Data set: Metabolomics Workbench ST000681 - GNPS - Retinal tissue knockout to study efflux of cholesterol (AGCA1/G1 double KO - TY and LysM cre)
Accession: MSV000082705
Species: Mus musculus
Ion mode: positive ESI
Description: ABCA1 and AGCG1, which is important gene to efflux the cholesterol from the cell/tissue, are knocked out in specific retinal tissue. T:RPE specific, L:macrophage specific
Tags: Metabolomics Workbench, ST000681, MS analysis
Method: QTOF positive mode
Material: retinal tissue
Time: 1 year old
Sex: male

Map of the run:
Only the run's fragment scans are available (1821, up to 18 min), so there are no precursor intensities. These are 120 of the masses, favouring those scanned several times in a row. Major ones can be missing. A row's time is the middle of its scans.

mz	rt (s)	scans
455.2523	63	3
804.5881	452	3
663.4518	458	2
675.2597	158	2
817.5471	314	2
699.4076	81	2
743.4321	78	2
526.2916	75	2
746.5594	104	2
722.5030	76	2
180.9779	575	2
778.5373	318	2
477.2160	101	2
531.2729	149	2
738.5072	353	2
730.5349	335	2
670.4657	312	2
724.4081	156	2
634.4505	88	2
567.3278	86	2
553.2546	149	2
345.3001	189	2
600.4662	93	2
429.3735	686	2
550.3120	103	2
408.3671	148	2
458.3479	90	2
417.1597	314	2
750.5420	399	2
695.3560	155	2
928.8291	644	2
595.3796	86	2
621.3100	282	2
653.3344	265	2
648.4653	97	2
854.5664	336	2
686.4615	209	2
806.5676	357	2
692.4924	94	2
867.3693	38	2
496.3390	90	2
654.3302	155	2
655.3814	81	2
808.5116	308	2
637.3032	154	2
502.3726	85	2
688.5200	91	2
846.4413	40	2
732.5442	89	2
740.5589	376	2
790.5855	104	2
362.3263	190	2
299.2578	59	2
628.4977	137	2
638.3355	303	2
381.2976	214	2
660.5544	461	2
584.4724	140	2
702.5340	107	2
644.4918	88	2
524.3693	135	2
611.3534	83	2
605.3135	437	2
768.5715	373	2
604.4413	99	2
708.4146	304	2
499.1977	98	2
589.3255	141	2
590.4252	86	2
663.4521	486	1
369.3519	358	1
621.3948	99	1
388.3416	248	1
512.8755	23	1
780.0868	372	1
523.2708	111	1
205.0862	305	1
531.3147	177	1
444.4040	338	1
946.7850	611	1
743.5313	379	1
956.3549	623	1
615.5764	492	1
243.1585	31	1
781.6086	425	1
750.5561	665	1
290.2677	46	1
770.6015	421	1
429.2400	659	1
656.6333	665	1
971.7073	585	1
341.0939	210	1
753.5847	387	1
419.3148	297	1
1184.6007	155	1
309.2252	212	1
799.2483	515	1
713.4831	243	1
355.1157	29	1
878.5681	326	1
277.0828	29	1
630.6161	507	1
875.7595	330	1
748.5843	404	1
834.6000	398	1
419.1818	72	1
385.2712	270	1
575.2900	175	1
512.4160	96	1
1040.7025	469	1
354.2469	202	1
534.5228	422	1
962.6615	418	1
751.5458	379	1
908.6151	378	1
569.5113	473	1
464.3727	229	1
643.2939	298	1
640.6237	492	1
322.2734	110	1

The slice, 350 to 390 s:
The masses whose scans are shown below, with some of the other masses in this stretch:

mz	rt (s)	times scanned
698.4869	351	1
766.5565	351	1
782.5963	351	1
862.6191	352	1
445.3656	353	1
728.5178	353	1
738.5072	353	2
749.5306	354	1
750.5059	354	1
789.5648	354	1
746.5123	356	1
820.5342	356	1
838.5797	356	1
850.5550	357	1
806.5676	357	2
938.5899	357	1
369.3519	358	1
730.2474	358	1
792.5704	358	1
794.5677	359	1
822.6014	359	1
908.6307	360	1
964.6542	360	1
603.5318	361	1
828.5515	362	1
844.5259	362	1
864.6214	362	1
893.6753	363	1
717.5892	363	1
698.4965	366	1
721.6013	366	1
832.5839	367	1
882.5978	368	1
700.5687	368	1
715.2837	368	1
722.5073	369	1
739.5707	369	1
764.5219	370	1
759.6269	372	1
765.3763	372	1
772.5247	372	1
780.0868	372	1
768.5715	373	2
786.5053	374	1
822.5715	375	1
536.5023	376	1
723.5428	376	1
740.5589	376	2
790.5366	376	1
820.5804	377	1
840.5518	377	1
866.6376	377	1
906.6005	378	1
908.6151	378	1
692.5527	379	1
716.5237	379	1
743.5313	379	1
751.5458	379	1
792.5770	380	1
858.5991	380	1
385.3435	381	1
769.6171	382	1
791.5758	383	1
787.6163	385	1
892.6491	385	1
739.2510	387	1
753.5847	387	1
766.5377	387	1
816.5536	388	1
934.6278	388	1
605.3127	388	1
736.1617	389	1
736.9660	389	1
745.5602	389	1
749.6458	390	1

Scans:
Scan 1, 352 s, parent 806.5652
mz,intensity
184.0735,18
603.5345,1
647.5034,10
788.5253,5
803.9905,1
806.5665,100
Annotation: Fragments are those of a phosphatidylcholine. Mass fits PC 38:6, C46H80NO8P, as [M+H]+. Sum composition; the individual chains are not resolved.
Annotated peaks: 806.5665 C46H81NO8P+ (precursor) | 603.5345 C39H71O4+ | 184.0735 C5H15NO4P+

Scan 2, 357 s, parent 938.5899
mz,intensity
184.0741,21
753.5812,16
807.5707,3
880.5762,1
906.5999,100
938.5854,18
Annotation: Ion formula probably C54H85NO10P+.

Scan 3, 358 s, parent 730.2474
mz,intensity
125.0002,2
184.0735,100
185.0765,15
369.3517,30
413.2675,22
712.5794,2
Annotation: Formula only (level 4): ion C29H49NO16PS+; adduct uncertain.
Annotated peaks: 369.3517 C27H45+ | 184.0735 C5H15NO4P+

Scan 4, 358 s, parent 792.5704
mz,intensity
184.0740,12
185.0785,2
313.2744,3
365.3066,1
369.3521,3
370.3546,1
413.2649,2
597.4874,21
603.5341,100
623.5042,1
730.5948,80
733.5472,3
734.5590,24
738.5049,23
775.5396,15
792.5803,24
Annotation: PG 36:2, C42H79O10P, [M+NH4]+; phosphatidylglycerol (or its isomer BMP) by its class-specific fragments.
Annotated peaks: 792.5803 C42H83NO10P+ (precursor) | 603.5341 C39H71O4+

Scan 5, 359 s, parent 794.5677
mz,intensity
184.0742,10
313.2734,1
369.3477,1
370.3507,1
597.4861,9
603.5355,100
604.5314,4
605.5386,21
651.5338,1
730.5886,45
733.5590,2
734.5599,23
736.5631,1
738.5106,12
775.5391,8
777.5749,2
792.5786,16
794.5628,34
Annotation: Likely formula C45H80NO8P ([M+H]+, ion C45H81NO8P+). A better scan would help confirm this. Estimated probability 0.86.
Annotated peaks: 794.5628 C45H81NO8P+ (precursor) | 738.5106 C41H73NO8P+ (C4H8 lost) | 603.5355 C39H71O4+ | 184.0742 C5H15NO4P+

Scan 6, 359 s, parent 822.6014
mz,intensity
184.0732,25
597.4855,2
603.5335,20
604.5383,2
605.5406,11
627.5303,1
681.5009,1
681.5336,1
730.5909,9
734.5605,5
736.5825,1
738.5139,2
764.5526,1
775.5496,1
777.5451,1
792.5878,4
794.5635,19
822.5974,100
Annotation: Ion formula probably C47H85NO8P+. Estimated probability 0.77.
Annotated peaks: 822.5974 C47H85NO8P+ (precursor) | 792.5878 C46H83NO7P+ (CH2O lost) | 730.5909 C45H81NO4P+ (C2H4O4 lost) | 603.5335 C39H71O4+ | 597.4855 C32H70O7P+ | 184.0732 C5H15NO4P+

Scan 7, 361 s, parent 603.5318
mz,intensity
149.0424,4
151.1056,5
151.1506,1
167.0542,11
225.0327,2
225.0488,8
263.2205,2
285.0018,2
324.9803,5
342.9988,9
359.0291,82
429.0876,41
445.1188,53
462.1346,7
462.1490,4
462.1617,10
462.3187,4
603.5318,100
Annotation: Reads as siloxane background ion. Estimated probability 0.95.

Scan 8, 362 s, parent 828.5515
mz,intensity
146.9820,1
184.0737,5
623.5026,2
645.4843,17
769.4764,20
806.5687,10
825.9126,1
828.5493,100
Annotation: Appears at about the same time as scan 1, and the two masses fit one molecule, C46H80NO8P, as [M+H]+ there and [M+Na]+ here. So this ion is probably C46H80NNaO8P+.
Annotated peaks: 828.5493 C46H80NNaO8P+ (precursor) | 769.4764 C43H71NaO8P+ (C3H9N lost)

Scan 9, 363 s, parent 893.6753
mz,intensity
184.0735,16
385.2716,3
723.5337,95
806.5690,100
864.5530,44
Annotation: Ion formula probably C51H94N2O8P+.
Annotated peaks: 806.5690 C46H81NO8P+ (C5H13N lost) | 723.5337 C42H76O7P+ | 184.0735 C5H15NO4P+

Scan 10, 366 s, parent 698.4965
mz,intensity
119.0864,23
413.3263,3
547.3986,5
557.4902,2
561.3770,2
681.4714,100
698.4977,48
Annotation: Ion formula probably C42H68NO7+. Estimated probability 0.58.
Structure candidates for C42H64O7 [M+NH4]+, most likely first: CCCCCCCCCCCCCCCCCC(=O)OCC(O)C1OC(c2ccc(C)c(C)c2)OC2COC(c3ccc(C)c(C)c3)OC21 (14%) | other (86%)
Annotated peaks: 698.4977 C42H68NO7+ (precursor) | 681.4714 C42H65O7+ (NH3 lost) | 547.3986 C33H55O6+ | 119.0864 C9H11+

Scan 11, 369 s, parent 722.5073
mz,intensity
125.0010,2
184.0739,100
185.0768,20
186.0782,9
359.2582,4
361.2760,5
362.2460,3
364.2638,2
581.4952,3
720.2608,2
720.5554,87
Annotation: Ion formula probably C41H73NO7P+.

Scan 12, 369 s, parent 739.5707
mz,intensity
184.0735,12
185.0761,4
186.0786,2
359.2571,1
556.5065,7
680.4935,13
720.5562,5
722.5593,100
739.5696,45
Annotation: Ion formula probably C40H81N2NaO6P+. Much of the strong signal is not assigned to this ion.

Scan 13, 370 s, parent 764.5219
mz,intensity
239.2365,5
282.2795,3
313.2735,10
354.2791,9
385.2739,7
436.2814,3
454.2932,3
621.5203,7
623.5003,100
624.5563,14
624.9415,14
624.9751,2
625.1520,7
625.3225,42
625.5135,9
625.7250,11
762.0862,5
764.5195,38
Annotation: Level 3: PE 38:6 | C43H74NO8P | [M+H]+.
Annotated peaks: 764.5195 C43H75NO8P+ (precursor) | 313.2735 C19H37O3+ | 239.2365 C16H31O+

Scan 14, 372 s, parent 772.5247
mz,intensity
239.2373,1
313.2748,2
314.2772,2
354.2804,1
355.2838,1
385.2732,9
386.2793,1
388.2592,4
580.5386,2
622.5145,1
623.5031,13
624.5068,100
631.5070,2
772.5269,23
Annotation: Ion formula probably C45H75NO7P+. Estimated probability 0.70.

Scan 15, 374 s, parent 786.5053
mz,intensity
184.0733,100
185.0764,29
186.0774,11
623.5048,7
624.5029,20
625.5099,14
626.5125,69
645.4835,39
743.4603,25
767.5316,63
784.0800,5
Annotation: Elutes with scan 13, and the two masses fit one molecule, C43H74NO8P, as [M+H]+ there and [M+Na]+ here. That would make the ion C43H74NNaO8P+.
Annotated peaks: 743.4603 C41H69NaO8P+ (C2H5N lost) | 624.5029 C40H66NO4+

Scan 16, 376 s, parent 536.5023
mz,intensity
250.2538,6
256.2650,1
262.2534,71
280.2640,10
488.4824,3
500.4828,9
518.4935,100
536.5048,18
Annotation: Composition C34H66NO3+; not identified further. Estimated probability 1.00.
Annotated peaks: 536.5048 C34H66NO3+ (precursor) | 518.4935 C34H64NO2+ (H2O lost) | 500.4828 C34H62NO+ (2 H2O lost) | 280.2640 C18H34NO+ | 262.2534 C18H32N+ | 250.2538 C17H32N+

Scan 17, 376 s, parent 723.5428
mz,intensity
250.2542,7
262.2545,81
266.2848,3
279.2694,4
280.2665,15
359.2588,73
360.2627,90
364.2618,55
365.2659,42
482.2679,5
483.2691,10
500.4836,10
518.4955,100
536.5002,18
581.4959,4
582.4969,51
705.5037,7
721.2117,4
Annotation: Tentative formulas, best first: C41H76N2O6P+, score 0.21. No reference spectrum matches.

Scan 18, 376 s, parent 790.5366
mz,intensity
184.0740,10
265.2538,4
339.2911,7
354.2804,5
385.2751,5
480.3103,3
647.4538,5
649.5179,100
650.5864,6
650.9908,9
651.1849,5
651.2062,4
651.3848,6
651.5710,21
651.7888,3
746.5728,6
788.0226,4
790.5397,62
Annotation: Ion formula probably C45H77NO8P+.

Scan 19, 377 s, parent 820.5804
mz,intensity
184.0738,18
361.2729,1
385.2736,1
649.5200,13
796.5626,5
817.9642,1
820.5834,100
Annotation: Composition C47H83NO8P+; not identified further. Estimated probability 0.90. Likely class: Glycerophospholipids.
Annotated peaks: 820.5834 C47H83NO8P+ (precursor) | 361.2729 C23H37O3+ | 184.0738 C5H15NO4P+

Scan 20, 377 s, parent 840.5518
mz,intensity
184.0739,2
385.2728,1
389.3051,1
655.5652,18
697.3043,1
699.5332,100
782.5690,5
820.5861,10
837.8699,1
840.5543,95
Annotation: [M+H]+ of PE 44:10, C49H78NO8P (rule-based lipid annotation). Only the total of carbons and double bonds is known.
Annotated peaks: 840.5543 C49H79NO8P+ (precursor) | 655.5652 C43H75O4+

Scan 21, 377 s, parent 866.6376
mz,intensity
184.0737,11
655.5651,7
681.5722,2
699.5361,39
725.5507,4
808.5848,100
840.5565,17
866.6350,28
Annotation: Ion formula probably C42H92NO16+. Another ion of the same compound would help confirm this. Much of the strong signal is not assigned to this ion.

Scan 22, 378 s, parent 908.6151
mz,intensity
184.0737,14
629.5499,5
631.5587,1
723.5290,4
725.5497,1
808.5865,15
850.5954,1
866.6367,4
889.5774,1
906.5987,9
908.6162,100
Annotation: Level 3: PC 46:11 | C54H86NO8P | [M+H]+.
Annotated peaks: 908.6162 C54H87NO8P+ (precursor) | 629.5499 C41H73O4+ | 184.0737 C5H15NO4P+

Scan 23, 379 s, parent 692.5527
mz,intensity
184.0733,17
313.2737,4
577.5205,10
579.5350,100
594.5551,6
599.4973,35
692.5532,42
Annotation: Reads as inorganic or metal-containing ion. Estimated probability 0.80.

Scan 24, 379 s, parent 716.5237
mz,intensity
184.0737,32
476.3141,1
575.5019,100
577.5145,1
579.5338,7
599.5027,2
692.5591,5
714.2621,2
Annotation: Ion formula probably C39H75NO8P+. Estimated probability 0.87.
Annotated peaks: 579.5338 C37H71O4+ | 575.5019 C37H67O4+ | 184.0737 C5H15NO4P+

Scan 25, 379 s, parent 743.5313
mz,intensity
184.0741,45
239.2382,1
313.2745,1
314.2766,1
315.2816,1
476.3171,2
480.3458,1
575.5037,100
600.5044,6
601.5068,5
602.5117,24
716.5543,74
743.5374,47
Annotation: Ion formula probably C40H76N2O8P+. Estimated probability 0.51.
Annotated peaks: 743.5374 C40H76N2O8P+ (precursor) | 184.0741 C5H15NO4P+

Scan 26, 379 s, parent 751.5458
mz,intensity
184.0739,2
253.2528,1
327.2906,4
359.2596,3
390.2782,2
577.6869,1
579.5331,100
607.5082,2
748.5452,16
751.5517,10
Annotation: Ion formula probably C40H80O10P+.
Annotated peaks: 751.5517 C40H80O10P+ (precursor) | 579.5331 C37H71O4+

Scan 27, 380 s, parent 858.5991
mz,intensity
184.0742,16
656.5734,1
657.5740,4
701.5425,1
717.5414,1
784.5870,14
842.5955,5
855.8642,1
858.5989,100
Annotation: PC 42:8, C50H84NO8P, [M+H]+; phosphatidylcholine by its class-specific fragments. Sum composition; the individual chains are not resolved.
Annotated peaks: 858.5989 C50H85NO8P+ (precursor) | 656.5734 C39H79NO4P+ | 184.0742 C5H15NO4P+

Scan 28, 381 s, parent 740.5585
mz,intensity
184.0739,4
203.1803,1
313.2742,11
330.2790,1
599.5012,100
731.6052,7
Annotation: Ion formula probably C42H79NO7P+. A better scan would help confirm this.

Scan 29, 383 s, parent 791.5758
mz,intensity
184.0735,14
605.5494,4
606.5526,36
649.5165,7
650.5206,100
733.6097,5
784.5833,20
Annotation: Probably PC O-38:7, C46H80NO7P, as [M+H]+. The selected precursor is its M+1 isotope peak. Estimated probability 0.71.

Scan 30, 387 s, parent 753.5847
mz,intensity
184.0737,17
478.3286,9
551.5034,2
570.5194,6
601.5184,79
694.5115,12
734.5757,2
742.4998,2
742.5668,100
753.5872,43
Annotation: Ion formula probably C41H83N2NaO6P+. A better scan would help confirm this.

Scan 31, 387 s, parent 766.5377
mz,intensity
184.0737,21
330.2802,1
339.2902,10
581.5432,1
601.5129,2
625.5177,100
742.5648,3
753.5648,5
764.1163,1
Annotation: Composition C43H77NO8P+; not identified further.

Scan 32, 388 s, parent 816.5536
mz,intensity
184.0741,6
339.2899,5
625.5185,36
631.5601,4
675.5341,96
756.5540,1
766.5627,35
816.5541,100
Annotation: Composition C47H79NO8P+; not identified further.

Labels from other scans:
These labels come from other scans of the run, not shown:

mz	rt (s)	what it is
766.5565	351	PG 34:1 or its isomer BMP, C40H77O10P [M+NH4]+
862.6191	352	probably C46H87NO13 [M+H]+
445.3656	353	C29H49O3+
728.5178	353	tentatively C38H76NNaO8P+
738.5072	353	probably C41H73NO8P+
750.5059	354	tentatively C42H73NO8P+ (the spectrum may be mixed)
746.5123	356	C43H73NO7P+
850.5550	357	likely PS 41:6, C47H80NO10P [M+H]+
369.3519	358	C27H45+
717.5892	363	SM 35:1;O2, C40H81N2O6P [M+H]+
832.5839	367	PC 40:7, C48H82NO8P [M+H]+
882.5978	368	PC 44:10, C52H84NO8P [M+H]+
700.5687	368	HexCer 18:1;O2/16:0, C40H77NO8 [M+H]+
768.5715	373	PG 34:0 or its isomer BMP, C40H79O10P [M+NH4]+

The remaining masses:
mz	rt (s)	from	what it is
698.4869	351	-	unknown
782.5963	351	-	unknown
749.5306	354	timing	probably [M+H]+ of the molecule that gives 766.5565 (PG 34:1 or its isomer BMP)
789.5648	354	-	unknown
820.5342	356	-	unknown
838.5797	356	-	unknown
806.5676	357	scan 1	PC 38:6, C46H80NO8P [M+H]+
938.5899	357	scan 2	tentatively C54H85NO10P+
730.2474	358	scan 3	C29H49NO16PS+
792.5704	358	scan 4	PG 36:2 or its isomer BMP, C42H79O10P [M+NH4]+
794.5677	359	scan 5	probably C45H80NO8P [M+H]+
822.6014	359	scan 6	tentatively C47H85NO8P+
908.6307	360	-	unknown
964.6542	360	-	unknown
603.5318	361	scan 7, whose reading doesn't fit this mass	unknown
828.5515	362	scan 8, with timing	probably [M+Na]+ of the molecule that gives 806.5676 (PC 38:6)
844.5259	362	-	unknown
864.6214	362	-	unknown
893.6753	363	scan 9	tentatively C51H94N2O8P+
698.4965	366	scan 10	tentatively C42H68NO7+
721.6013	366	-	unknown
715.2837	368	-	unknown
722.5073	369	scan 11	tentatively C41H73NO7P+
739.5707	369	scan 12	tentatively C40H81N2NaO6P+ (the spectrum may be mixed)
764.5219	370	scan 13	PE 38:6, C43H74NO8P [M+H]+
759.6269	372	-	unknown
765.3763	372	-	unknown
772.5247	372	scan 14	tentatively C45H75NO7P+
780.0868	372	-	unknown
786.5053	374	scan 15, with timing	probably [M+Na]+ of the molecule that gives 764.5219 (PE 38:6)
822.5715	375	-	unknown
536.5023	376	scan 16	C34H66NO3+
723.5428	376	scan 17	unknown
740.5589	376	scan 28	tentatively C42H79NO7P+
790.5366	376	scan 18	tentatively C45H77NO8P+
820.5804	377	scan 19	C47H83NO8P+
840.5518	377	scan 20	PE 44:10, C49H78NO8P [M+H]+
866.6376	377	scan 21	tentatively C42H92NO16+ (the spectrum may be mixed)
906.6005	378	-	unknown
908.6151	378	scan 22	PC 46:11, C54H86NO8P [M+H]+
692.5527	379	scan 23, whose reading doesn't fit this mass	unknown
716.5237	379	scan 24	tentatively C39H75NO8P+
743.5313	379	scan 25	tentatively C40H76N2O8P+
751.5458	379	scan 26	tentatively C40H80O10P+
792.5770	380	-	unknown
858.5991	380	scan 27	PC 42:8, C50H84NO8P [M+H]+
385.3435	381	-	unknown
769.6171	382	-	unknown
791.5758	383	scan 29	perhaps an isotope peak of C46H81NO7P+
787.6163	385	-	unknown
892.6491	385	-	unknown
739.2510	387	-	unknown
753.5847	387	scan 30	tentatively C41H83N2NaO6P+
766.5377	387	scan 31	probably C43H77NO8P+
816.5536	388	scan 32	probably C47H79NO8P+
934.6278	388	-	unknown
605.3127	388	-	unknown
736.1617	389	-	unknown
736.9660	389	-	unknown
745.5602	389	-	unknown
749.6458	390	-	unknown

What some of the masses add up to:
- At 351 s, 2 masses probably come from one molecule, PG 34:1 or its isomer BMP (C40H77O10P): 766.5565 [M+NH4]+ and 749.5306 [M+H]+.
- At 357 s, 2 masses probably come from one molecule, PC 38:6 (C46H80NO8P): 806.5676 [M+H]+ and 828.5515 [M+Na]+.
- At 370 s, 2 masses probably come from one molecule, PE 38:6 (C43H74NO8P): 764.5219 [M+H]+ and 786.5053 [M+Na]+.